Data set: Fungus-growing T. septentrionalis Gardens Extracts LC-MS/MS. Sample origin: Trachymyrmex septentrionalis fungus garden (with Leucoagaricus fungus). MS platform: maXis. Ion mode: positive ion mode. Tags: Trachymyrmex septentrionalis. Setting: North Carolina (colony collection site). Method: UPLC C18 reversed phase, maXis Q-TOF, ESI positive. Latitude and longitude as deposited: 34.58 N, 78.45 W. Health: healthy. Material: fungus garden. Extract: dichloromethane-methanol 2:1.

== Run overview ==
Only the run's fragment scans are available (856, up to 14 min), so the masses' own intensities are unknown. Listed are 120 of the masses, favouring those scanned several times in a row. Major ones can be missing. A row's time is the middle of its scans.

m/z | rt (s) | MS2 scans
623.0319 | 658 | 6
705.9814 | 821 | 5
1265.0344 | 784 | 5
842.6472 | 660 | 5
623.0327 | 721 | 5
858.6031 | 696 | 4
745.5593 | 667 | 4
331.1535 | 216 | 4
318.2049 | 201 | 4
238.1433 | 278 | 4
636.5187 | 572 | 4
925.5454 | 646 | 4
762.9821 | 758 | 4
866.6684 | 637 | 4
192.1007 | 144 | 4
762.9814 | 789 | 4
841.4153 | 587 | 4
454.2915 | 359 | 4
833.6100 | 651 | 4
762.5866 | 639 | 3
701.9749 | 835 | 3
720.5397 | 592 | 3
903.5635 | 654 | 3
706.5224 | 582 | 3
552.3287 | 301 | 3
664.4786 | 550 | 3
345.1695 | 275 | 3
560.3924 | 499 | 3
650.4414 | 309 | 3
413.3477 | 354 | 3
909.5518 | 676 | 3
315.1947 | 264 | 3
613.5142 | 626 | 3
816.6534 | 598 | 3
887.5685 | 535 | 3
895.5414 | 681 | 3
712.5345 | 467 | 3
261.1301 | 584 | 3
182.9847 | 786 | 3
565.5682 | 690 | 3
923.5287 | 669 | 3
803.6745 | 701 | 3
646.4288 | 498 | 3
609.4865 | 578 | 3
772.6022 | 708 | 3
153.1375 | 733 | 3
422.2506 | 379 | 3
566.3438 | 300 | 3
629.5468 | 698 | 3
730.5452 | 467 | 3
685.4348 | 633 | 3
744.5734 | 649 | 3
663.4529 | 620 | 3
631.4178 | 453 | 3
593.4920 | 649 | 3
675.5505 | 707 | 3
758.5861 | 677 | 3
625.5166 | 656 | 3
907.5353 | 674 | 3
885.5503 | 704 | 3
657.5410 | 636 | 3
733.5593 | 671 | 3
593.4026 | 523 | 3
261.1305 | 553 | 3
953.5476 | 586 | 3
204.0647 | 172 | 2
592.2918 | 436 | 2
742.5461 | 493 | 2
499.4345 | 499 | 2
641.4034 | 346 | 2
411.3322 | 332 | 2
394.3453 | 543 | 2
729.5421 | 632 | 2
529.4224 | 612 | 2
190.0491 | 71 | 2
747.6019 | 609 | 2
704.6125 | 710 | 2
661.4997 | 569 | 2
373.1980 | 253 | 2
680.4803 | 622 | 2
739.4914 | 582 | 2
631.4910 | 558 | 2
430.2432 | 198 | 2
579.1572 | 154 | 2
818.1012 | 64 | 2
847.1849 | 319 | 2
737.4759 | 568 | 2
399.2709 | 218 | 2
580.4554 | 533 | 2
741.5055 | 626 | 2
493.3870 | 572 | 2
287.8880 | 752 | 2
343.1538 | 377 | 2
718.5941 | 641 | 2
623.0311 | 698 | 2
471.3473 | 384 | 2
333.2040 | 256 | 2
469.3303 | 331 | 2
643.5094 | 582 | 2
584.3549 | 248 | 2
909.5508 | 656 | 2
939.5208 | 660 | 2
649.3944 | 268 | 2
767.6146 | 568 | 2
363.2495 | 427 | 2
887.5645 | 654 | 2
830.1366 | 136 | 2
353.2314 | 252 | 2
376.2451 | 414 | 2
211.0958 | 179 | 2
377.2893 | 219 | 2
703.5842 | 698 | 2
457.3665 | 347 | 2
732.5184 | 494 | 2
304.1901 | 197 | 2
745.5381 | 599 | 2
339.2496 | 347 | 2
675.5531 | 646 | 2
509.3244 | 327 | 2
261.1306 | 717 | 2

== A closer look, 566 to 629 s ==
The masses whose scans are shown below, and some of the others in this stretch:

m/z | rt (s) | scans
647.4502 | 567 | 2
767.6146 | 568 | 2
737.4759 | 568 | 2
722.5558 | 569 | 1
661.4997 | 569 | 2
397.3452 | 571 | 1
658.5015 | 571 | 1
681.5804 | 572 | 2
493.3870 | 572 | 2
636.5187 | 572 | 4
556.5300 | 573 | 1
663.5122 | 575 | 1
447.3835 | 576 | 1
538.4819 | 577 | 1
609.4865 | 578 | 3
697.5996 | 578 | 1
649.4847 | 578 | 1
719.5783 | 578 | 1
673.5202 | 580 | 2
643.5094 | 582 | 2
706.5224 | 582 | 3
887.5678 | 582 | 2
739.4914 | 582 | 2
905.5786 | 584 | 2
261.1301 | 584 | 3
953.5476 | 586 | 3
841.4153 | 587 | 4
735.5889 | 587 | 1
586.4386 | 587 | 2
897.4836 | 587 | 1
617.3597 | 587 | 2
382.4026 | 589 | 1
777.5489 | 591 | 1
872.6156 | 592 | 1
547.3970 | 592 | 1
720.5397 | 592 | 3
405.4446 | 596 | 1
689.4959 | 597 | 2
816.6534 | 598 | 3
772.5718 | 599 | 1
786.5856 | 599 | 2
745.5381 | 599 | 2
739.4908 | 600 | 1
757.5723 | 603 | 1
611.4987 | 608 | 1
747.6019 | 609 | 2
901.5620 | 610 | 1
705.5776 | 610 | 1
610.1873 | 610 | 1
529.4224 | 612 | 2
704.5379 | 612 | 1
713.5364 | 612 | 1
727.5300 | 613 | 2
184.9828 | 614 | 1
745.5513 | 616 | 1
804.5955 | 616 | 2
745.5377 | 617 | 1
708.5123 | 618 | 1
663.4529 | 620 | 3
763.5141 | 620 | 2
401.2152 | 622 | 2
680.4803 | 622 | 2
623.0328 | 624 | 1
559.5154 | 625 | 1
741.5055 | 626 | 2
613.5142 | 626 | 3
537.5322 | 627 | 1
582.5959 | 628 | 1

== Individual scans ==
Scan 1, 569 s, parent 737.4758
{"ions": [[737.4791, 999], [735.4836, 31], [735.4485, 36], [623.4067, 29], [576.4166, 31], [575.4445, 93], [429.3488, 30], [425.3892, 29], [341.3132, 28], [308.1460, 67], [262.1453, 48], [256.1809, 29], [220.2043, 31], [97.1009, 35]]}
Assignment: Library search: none. Formula: undetermined. By mass alone: 97.1009 C7H13+.

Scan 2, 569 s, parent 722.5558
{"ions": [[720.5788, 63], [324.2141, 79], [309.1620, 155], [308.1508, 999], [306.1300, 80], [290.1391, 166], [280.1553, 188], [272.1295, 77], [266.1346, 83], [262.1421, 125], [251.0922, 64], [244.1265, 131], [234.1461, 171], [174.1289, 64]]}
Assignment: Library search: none. Formula: undetermined. By mass alone: 174.1289 C12H16N+.

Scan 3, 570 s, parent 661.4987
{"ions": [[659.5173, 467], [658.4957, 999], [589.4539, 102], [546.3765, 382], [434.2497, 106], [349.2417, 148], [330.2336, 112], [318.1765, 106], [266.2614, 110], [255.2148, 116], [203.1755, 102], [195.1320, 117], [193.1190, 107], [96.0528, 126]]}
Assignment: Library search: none. Formula: undetermined.

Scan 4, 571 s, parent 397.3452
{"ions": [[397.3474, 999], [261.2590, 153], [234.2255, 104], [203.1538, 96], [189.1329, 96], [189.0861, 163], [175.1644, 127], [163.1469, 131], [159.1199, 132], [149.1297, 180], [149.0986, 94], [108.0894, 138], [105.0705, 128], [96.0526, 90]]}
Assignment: Best ion formula, uncertain: C28H45O+. This scan alone may not settle the call.

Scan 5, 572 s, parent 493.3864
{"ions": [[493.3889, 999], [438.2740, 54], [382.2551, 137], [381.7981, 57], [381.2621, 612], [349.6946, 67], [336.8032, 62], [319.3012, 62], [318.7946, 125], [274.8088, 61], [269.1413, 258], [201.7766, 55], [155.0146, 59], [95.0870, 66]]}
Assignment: Best ion formula, uncertain: C28H54NaO5+. This scan alone may not settle the call.

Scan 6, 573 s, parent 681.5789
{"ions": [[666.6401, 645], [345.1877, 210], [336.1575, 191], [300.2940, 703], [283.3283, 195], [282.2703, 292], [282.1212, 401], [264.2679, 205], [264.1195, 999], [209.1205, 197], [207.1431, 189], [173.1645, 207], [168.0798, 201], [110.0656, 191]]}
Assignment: Best ion formula, uncertain: C40H77N2O6+. This scan alone may not settle the call.

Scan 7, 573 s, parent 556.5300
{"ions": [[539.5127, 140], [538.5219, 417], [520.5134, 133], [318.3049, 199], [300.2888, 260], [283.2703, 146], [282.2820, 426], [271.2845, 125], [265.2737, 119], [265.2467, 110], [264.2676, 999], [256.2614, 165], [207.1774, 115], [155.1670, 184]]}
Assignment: Probably Cer 34:0;O3, C34H69NO4, as [M+H]+.
Peak formulas, by exact mass:
538.5219 = C34H68NO3+
520.5134 = C34H66NO2+
300.2888 = C18H38NO2+
264.2676 = C18H34N+

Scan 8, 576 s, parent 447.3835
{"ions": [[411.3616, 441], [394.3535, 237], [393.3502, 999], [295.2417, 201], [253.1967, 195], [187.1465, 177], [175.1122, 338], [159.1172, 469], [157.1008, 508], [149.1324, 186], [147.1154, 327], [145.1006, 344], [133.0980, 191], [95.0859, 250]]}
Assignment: Ion C29H51O3+, likely [M+H]+ of C29H50O3; structure open. Likely class: Steroids and steroid derivatives.
Peak formulas, by exact mass:
411.3616 = C29H47O+
393.3502 = C29H45+
175.1122 = C12H15O+
159.1172 = C12H15+
157.1008 = C12H13+
149.1324 = C11H17+
145.1006 = C11H13+
95.0859 = C7H11+

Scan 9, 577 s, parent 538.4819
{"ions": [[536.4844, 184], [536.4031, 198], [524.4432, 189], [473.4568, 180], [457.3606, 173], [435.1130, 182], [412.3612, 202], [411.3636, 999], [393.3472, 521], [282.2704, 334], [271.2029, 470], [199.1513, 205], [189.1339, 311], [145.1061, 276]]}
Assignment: Best ion formula, uncertain: C33H64NO4+. Much of the strong signal is not assigned to this ion.

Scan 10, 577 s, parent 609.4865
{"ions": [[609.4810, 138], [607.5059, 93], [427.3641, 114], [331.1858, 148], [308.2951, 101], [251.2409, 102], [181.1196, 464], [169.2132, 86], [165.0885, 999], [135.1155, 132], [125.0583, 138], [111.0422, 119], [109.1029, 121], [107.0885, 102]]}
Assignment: Best ion formula, uncertain: C40H65O4+. This scan alone may not settle the call. Much of the strong signal is not assigned to this ion.

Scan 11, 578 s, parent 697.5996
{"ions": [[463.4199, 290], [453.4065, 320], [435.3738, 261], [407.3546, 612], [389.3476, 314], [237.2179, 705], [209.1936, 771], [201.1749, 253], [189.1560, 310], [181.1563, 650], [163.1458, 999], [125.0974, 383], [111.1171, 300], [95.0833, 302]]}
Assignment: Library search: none. Formula: undetermined. By mass alone: 125.0974 C8H13O+, 111.1171 C8H15+.

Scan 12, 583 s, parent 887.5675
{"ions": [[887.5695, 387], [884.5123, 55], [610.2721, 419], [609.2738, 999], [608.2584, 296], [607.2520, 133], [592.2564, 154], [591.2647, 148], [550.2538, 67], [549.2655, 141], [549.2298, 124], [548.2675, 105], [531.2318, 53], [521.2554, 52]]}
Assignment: Best ion formula, uncertain: C55H75N4O6+. Likely class: Tetrapyrroles and derivatives.
Peak formulas, by exact mass:
887.5695 = C55H75N4O6+ precursor
609.2738 = C35H37N4O6+
607.2520 = C35H35N4O6+
592.2564 = C36H36N2O6+•
591.2647 = C35H35N4O5+
549.2655 = C36H37O5+
549.2298 = C35H33O6+
531.2318 = C34H31N2O4+
521.2554 = C32H33N4O3+
Possible structures for C55H74N4O6 [M+H]+ (probability):
18% Bacteriochlorophyll B, CC=C1c2cc3[nH]c4c(c3C)C(=O)C(C(=O)OC)c4c3nc(cc4[nH]c(cc(n2)C1C)c(C(C)=O)c4C)C(C)C3CCC(=O)OCC=C(C)CCCC(C)CCCC(C)CCCC(C)C
4% C=Cc1c2[nH]c(c1C)C=C1NC(=C3c4[nH]c(c(C)c4C(=O)C3C(=O)OC)C=c3[nH]c(c(C=O)c3CC)=C2)C(CCC(=O)OCC=C(C)CCCC(C)CCCC(C)CCCC(C)C)C1C
78% none of these

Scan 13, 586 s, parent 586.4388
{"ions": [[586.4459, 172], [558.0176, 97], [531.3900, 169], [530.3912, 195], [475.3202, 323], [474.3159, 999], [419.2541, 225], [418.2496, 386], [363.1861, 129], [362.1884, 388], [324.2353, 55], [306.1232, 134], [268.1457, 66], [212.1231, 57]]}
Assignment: Ion C36H61NO3P+, likely [M+H]+ of C36H60NO3P; structure open. This scan alone may not settle the call.
Peak formulas, by exact mass:
586.4459 = C36H61NO3P+ precursor
474.3159 = C28H45NO3P+
418.2496 = C24H37NO3P+
362.1884 = C20H29NO3P+
306.1232 = C16H21NO3P+
Possible structures for C36H60NO3P [M+H]+ (probability):
9% CCCCN(CCCC)P(=O)(Oc1ccc(C(C)(C)C)cc1C(C)(C)C)Oc1ccc(C(C)(C)C)cc1C(C)(C)C (in silico)
3% CC(C)(C)c1cc(C(C)(C)C)c(OP(N)(=O)Oc2c(C(C)(C)C)cc(C(C)(C)C)cc2C(C)(C)C)c(C(C)(C)C)c1 (in silico)
88% none of these

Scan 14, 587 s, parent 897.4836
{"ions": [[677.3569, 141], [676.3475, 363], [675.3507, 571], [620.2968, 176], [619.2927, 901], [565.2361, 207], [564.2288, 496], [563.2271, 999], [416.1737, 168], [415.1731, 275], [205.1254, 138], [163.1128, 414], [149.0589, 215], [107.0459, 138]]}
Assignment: Best ion formula, uncertain: C53H69O12+.
Peak formulas, by exact mass:
676.3475 = C36H52O12+•
675.3507 = C40H51O9+
619.2927 = C36H43O9+
563.2271 = C32H35O9+
415.1731 = C23H27O7+
163.1128 = C11H15O+
149.0589 = C9H9O2+
Possible structures for C53H68O12 [M+H]+ (probability):
14% CC(C)(C)c1cc(CCC(=O)OCC(COC(=O)CCc2ccc(O)cc2)(COC(=O)CCc2ccc(O)cc2)COC(=O)CCc2cc(C(C)(C)C)c(O)c(C(C)(C)C)c2)ccc1O (in silico)
86% none of these

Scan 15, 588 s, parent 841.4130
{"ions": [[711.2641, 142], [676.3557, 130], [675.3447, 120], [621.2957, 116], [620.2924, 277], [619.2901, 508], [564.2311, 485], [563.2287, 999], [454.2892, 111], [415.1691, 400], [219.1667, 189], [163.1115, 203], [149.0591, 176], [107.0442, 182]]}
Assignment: Best ion formula, uncertain: C49H61O12+. This scan alone may not settle the call.
Peak formulas, by exact mass:
676.3557 = C47H48O4+•
675.3447 = C47H47O4+
619.2901 = C36H43O9+
563.2287 = C32H35O9+
454.2892 = C32H38O2+•
415.1691 = C30H23O2+
163.1115 = C11H15O+
149.0591 = C9H9O2+
Possible structures for C49H60O12 [M+H]+ (probability):
14% CC(C)(C)c1cc(CCC(=O)OCC(COC(=O)CCc2ccc(O)cc2)(COC(=O)CCc2ccc(O)cc2)COC(=O)CCc2ccc(O)cc2)cc(C(C)(C)C)c1O
86% none of these

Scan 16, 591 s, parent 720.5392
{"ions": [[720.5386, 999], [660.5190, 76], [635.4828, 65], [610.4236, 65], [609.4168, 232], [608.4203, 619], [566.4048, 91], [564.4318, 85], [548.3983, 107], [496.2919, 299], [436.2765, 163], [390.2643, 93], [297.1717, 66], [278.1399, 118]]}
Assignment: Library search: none. Formula: undetermined. Losses from the precursor: C2H4O2 to 660.5190.

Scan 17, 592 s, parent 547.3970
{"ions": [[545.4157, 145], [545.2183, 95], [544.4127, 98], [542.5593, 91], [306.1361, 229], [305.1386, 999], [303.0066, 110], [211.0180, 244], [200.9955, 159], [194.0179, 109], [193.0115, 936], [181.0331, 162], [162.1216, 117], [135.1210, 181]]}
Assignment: Ion C33H55O6+, likely [M+H]+ of C33H54O6; structure open.

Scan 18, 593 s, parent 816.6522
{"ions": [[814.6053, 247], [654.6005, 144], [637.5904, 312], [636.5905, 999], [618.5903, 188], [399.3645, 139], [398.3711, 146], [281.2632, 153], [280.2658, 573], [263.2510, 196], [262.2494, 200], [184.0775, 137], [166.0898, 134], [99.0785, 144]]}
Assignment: Probably HexCer 40:1;O4, C46H89NO10, as [M+H]+.
Peak formulas, by exact mass:
654.6005 = C40H80NO5+
637.5904 = C44H77O2+
636.5905 = C40H78NO4+
399.3645 = C28H47O+
280.2658 = C18H34NO+

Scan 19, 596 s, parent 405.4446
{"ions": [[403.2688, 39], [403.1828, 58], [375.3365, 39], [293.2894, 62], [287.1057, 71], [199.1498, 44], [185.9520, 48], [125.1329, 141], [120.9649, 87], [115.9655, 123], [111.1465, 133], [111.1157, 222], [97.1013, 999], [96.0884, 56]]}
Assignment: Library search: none. Ranked ion formulas (unconfirmed): C29H57+ 0.55. Under C29H57+: fragments: 125.1329 C9H17+, 111.1157 C8H15+, 97.1013 C7H13+.

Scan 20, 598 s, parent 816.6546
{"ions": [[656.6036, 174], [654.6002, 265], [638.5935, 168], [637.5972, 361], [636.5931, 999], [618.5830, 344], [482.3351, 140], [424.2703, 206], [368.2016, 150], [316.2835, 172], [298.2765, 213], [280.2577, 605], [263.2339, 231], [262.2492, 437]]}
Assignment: Ion C46H90NO10+, likely [M+H]+ of C46H89NO10; structure open. Likely class: Sphingolipids.
Peak formulas, by exact mass:
654.6002 = C40H80NO5+
636.5931 = C40H78NO4+
618.5830 = C40H76NO3+
482.3351 = C23H48NO9+
424.2703 = C23H38NO6+
316.2835 = C18H38NO3+
298.2765 = C18H36NO2+

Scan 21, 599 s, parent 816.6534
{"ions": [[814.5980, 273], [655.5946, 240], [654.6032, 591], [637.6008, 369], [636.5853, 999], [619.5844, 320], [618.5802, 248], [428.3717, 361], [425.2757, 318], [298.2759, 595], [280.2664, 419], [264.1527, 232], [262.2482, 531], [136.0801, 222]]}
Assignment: Probably HexCer 40:1;O4, C46H89NO10, as [M+H]+.
Peak formulas, by exact mass:
655.5946 = C43H77NO3+•
654.6032 = C40H80NO5+
636.5853 = C44H76O2+•
619.5844 = C44H75O+
618.5802 = C40H76NO3+
428.3717 = C25H50NO4+
425.2757 = C20H41O9+
298.2759 = C18H36NO2+
264.1527 = C19H20O+•

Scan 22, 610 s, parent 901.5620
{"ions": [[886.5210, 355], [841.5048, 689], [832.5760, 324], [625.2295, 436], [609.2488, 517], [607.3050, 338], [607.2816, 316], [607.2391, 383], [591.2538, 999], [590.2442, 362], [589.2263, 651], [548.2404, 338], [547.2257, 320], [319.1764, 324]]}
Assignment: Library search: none. Formula: undetermined.

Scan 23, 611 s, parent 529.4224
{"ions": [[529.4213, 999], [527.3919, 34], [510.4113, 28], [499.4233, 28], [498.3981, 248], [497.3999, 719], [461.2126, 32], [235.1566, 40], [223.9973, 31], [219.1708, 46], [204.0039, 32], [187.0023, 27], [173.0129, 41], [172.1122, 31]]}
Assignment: Best ion formula, uncertain: C32H58NaO4+.
Peak formulas, by exact mass:
529.4213 = C32H58NaO4+ precursor
497.3999 = C31H54NaO3+
219.1708 = C13H24NaO+

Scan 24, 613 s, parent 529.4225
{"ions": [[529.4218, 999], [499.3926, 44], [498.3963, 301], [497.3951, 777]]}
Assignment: Best ion formula, uncertain: C32H58NaO4+. This scan alone may not settle the call.
Peak formulas, by exact mass:
529.4218 = C32H58NaO4+ precursor
497.3951 = C31H54NaO3+

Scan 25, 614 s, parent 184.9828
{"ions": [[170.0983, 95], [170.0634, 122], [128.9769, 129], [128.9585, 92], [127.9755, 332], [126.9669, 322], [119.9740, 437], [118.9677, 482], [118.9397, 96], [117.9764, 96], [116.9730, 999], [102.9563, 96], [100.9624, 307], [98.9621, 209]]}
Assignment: Reads as inorganic or metal-containing ion.

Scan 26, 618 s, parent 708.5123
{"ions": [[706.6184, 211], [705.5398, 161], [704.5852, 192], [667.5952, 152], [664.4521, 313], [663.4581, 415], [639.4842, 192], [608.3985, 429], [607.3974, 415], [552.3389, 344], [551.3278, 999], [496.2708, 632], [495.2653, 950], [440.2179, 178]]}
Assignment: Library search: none. Formula: undetermined. Losses from the precursor: C2H7N to 663.4581.

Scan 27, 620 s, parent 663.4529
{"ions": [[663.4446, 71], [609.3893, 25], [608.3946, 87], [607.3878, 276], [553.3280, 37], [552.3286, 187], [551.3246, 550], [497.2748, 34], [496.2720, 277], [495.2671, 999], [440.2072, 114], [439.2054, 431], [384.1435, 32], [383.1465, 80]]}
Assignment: [M+H]+ of Tris(2,4-di-tert-butylphenyl)phosphate (C42H63O4P); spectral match. CC(C)(C)c1cc(C(C)(C)C)ccc1OP(=O)(Oc1ccc(C(C)(C)C)cc1C(C)(C)C)Oc1ccc(C(C)(C)C)cc1C(C)(C)C. Belongs to Organic phosphoric acids and derivatives.
Peak formulas, by exact mass:
607.3878 = C38H56O4P+
551.3246 = C34H48O4P+
495.2671 = C30H40O4P+
439.2054 = C26H32O4P+

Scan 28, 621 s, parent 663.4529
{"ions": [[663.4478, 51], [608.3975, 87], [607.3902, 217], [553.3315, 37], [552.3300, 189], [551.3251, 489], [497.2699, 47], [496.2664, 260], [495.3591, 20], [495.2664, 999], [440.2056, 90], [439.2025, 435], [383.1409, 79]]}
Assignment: Level 2: Tris(2,4-di-tert-butylphenyl)phosphate | C42H63O4P | [M+H]+ | CC(C)(C)c1ccc(OP(=O)(Oc2ccc(C(C)(C)C)cc2C(C)(C)C)Oc2ccc(C(C)(C)C)cc2C(C)(C)C)c(C(C)(C)C)c1 A positional isomer or stereoisomer could give the same spectrum.
Peak formulas, by exact mass:
663.4478 = C42H64O4P+ precursor
607.3902 = C38H56O4P+
551.3251 = C34H48O4P+
495.2664 = C30H40O4P+
439.2025 = C26H32O4P+
383.1409 = C22H24O4P+

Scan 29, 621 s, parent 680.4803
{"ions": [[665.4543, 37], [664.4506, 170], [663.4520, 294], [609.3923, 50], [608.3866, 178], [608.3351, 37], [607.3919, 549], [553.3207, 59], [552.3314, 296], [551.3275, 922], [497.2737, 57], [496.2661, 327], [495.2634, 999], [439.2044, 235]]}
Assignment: Comes out with scan 27, and the two masses fit one molecule, C42H63O4P, as [M+H]+ there and [M+NH4]+ here. Likely Tris(2,4-di-tert-butylphenyl)phosphate, CC(C)(C)c1ccc(OP(=O)(Oc2ccc(C(C)(C)C)cc2C(C)(C)C)Oc2ccc(C(C)(C)C)cc2C(C)(C)C)c(C(C)(C)C)c1 (C42H63O4P, [M+NH4]+). Likely class: Organic phosphoric acids and derivatives.
Peak formulas, by exact mass:
664.4506 = C41H63NO4P+
663.4520 = C42H64O4P+
608.3866 = C37H55NO4P+
607.3919 = C38H56O4P+
551.3275 = C34H48O4P+
495.2634 = C30H40O4P+
439.2044 = C26H32O4P+
Possible structures for C42H63O4P [M+NH4]+ (probability):
79% Tris(2,4-di-tert-butylphenyl)phosphate, CC(C)(C)c1ccc(OP(=O)(Oc2ccc(C(C)(C)C)cc2C(C)(C)C)Oc2ccc(C(C)(C)C)cc2C(C)(C)C)c(C(C)(C)C)c1
21% none of these

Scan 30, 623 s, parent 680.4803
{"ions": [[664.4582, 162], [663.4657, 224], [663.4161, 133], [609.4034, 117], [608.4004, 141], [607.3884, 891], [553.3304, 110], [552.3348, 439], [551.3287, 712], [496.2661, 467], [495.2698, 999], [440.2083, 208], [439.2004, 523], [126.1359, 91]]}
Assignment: Comes out with scan 27, and the two masses fit one molecule, C42H63O4P, as [M+H]+ there and [M+NH4]+ here. Likely Tris(2,4-di-tert-butylphenyl)phosphate, CC(C)(C)c1ccc(OP(=O)(Oc2ccc(C(C)(C)C)cc2C(C)(C)C)Oc2ccc(C(C)(C)C)cc2C(C)(C)C)c(C(C)(C)C)c1 (C42H63O4P, [M+NH4]+).
Peak formulas, by exact mass:
664.4582 = C42H65O4P+•
609.4034 = C38H58O4P+
608.4004 = C38H57O4P+•
607.3884 = C38H56O4P+
552.3348 = C34H49O4P+•
551.3287 = C34H48O4P+
495.2698 = C30H40O4P+
440.2083 = C26H33O4P+•
439.2004 = C26H32O4P+
Possible structures for C42H63O4P [M+NH4]+ (probability):
81% Tris(2,4-di-tert-butylphenyl)phosphate, CC(C)(C)c1ccc(OP(=O)(Oc2ccc(C(C)(C)C)cc2C(C)(C)C)Oc2ccc(C(C)(C)C)cc2C(C)(C)C)c(C(C)(C)C)c1
19% none of these

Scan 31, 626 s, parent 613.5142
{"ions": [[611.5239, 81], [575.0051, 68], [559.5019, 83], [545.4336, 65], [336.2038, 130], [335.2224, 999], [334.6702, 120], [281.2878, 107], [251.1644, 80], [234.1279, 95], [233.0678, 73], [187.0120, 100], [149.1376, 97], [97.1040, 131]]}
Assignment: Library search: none. Ranked ion formulas (unconfirmed): C35H69N2O6+ 0.09.

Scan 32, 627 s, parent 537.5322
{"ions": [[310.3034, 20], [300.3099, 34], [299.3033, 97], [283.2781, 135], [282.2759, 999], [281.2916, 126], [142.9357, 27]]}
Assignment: The ion is C34H69N2O2+. This scan alone may not settle the call. Much of the strong signal is not assigned to this ion.

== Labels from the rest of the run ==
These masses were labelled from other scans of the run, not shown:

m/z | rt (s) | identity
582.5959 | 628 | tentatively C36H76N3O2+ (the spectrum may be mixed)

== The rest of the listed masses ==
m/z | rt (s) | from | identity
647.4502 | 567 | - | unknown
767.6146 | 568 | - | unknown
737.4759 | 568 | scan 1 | unknown
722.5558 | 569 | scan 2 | unknown
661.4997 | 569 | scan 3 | unknown
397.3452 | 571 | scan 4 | tentatively C28H45O+
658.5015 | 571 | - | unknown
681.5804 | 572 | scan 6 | tentatively C40H77N2O6+
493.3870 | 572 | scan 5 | tentatively C28H54NaO5+
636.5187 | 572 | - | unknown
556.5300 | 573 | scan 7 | likely Cer 34:0;O3, C34H69NO4 [M+H]+
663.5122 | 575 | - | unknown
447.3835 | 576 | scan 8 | probably C29H50O3 [M+H]+
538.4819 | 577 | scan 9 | tentatively C33H64NO4+ (the spectrum may be mixed)
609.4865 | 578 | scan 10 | tentatively C40H65O4+ (the spectrum may be mixed)
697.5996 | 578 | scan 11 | unknown
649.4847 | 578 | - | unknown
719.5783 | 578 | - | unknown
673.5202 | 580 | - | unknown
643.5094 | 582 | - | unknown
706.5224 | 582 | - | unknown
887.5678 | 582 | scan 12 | tentatively C55H75N4O6+
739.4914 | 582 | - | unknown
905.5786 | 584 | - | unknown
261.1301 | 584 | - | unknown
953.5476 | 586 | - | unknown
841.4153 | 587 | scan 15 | tentatively C49H61O12+
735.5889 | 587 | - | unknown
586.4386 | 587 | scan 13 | probably C36H60NO3P [M+H]+
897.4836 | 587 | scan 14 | tentatively C53H69O12+
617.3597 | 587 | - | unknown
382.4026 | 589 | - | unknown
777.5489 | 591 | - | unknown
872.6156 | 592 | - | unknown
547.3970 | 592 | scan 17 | probably C33H54O6 [M+H]+
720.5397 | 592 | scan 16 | unknown
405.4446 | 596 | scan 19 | unknown
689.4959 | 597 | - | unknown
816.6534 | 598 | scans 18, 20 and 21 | likely HexCer 40:1;O4, C46H89NO10 [M+H]+
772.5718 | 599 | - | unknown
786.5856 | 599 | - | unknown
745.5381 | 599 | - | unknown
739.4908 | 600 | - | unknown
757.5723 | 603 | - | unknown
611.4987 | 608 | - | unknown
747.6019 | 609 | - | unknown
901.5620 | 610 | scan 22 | unknown
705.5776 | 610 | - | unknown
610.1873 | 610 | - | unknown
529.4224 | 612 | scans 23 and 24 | tentatively C32H58NaO4+
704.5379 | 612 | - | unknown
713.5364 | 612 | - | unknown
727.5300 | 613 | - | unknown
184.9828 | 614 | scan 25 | probably an inorganic or metal-containing ion
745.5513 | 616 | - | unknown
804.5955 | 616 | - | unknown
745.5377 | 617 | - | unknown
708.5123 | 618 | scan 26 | unknown
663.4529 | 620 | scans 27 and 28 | putatively Tris(2,4-di-tert-butylphenyl)phosphate, C42H63O4P [M+H]+, usually a lab contaminant
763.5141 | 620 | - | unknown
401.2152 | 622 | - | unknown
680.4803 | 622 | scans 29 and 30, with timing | probably [M+NH4]+ of the molecule that gives 663.4529 (putatively Tris(2,4-di-tert-butylphenyl)phosphate), usually a lab contaminant
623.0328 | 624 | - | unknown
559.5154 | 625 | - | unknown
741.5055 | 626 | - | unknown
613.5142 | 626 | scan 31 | unknown
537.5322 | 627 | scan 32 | probably C34H69N2O2+ (the spectrum may be mixed)

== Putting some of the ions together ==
- At 620 s, 2 masses probably come from one molecule, putatively Tris(2,4-di-tert-butylphenyl)phosphate (C42H63O4P), usually a lab contaminant: 663.4529 [M+H]+ and 680.4803 [M+NH4]+.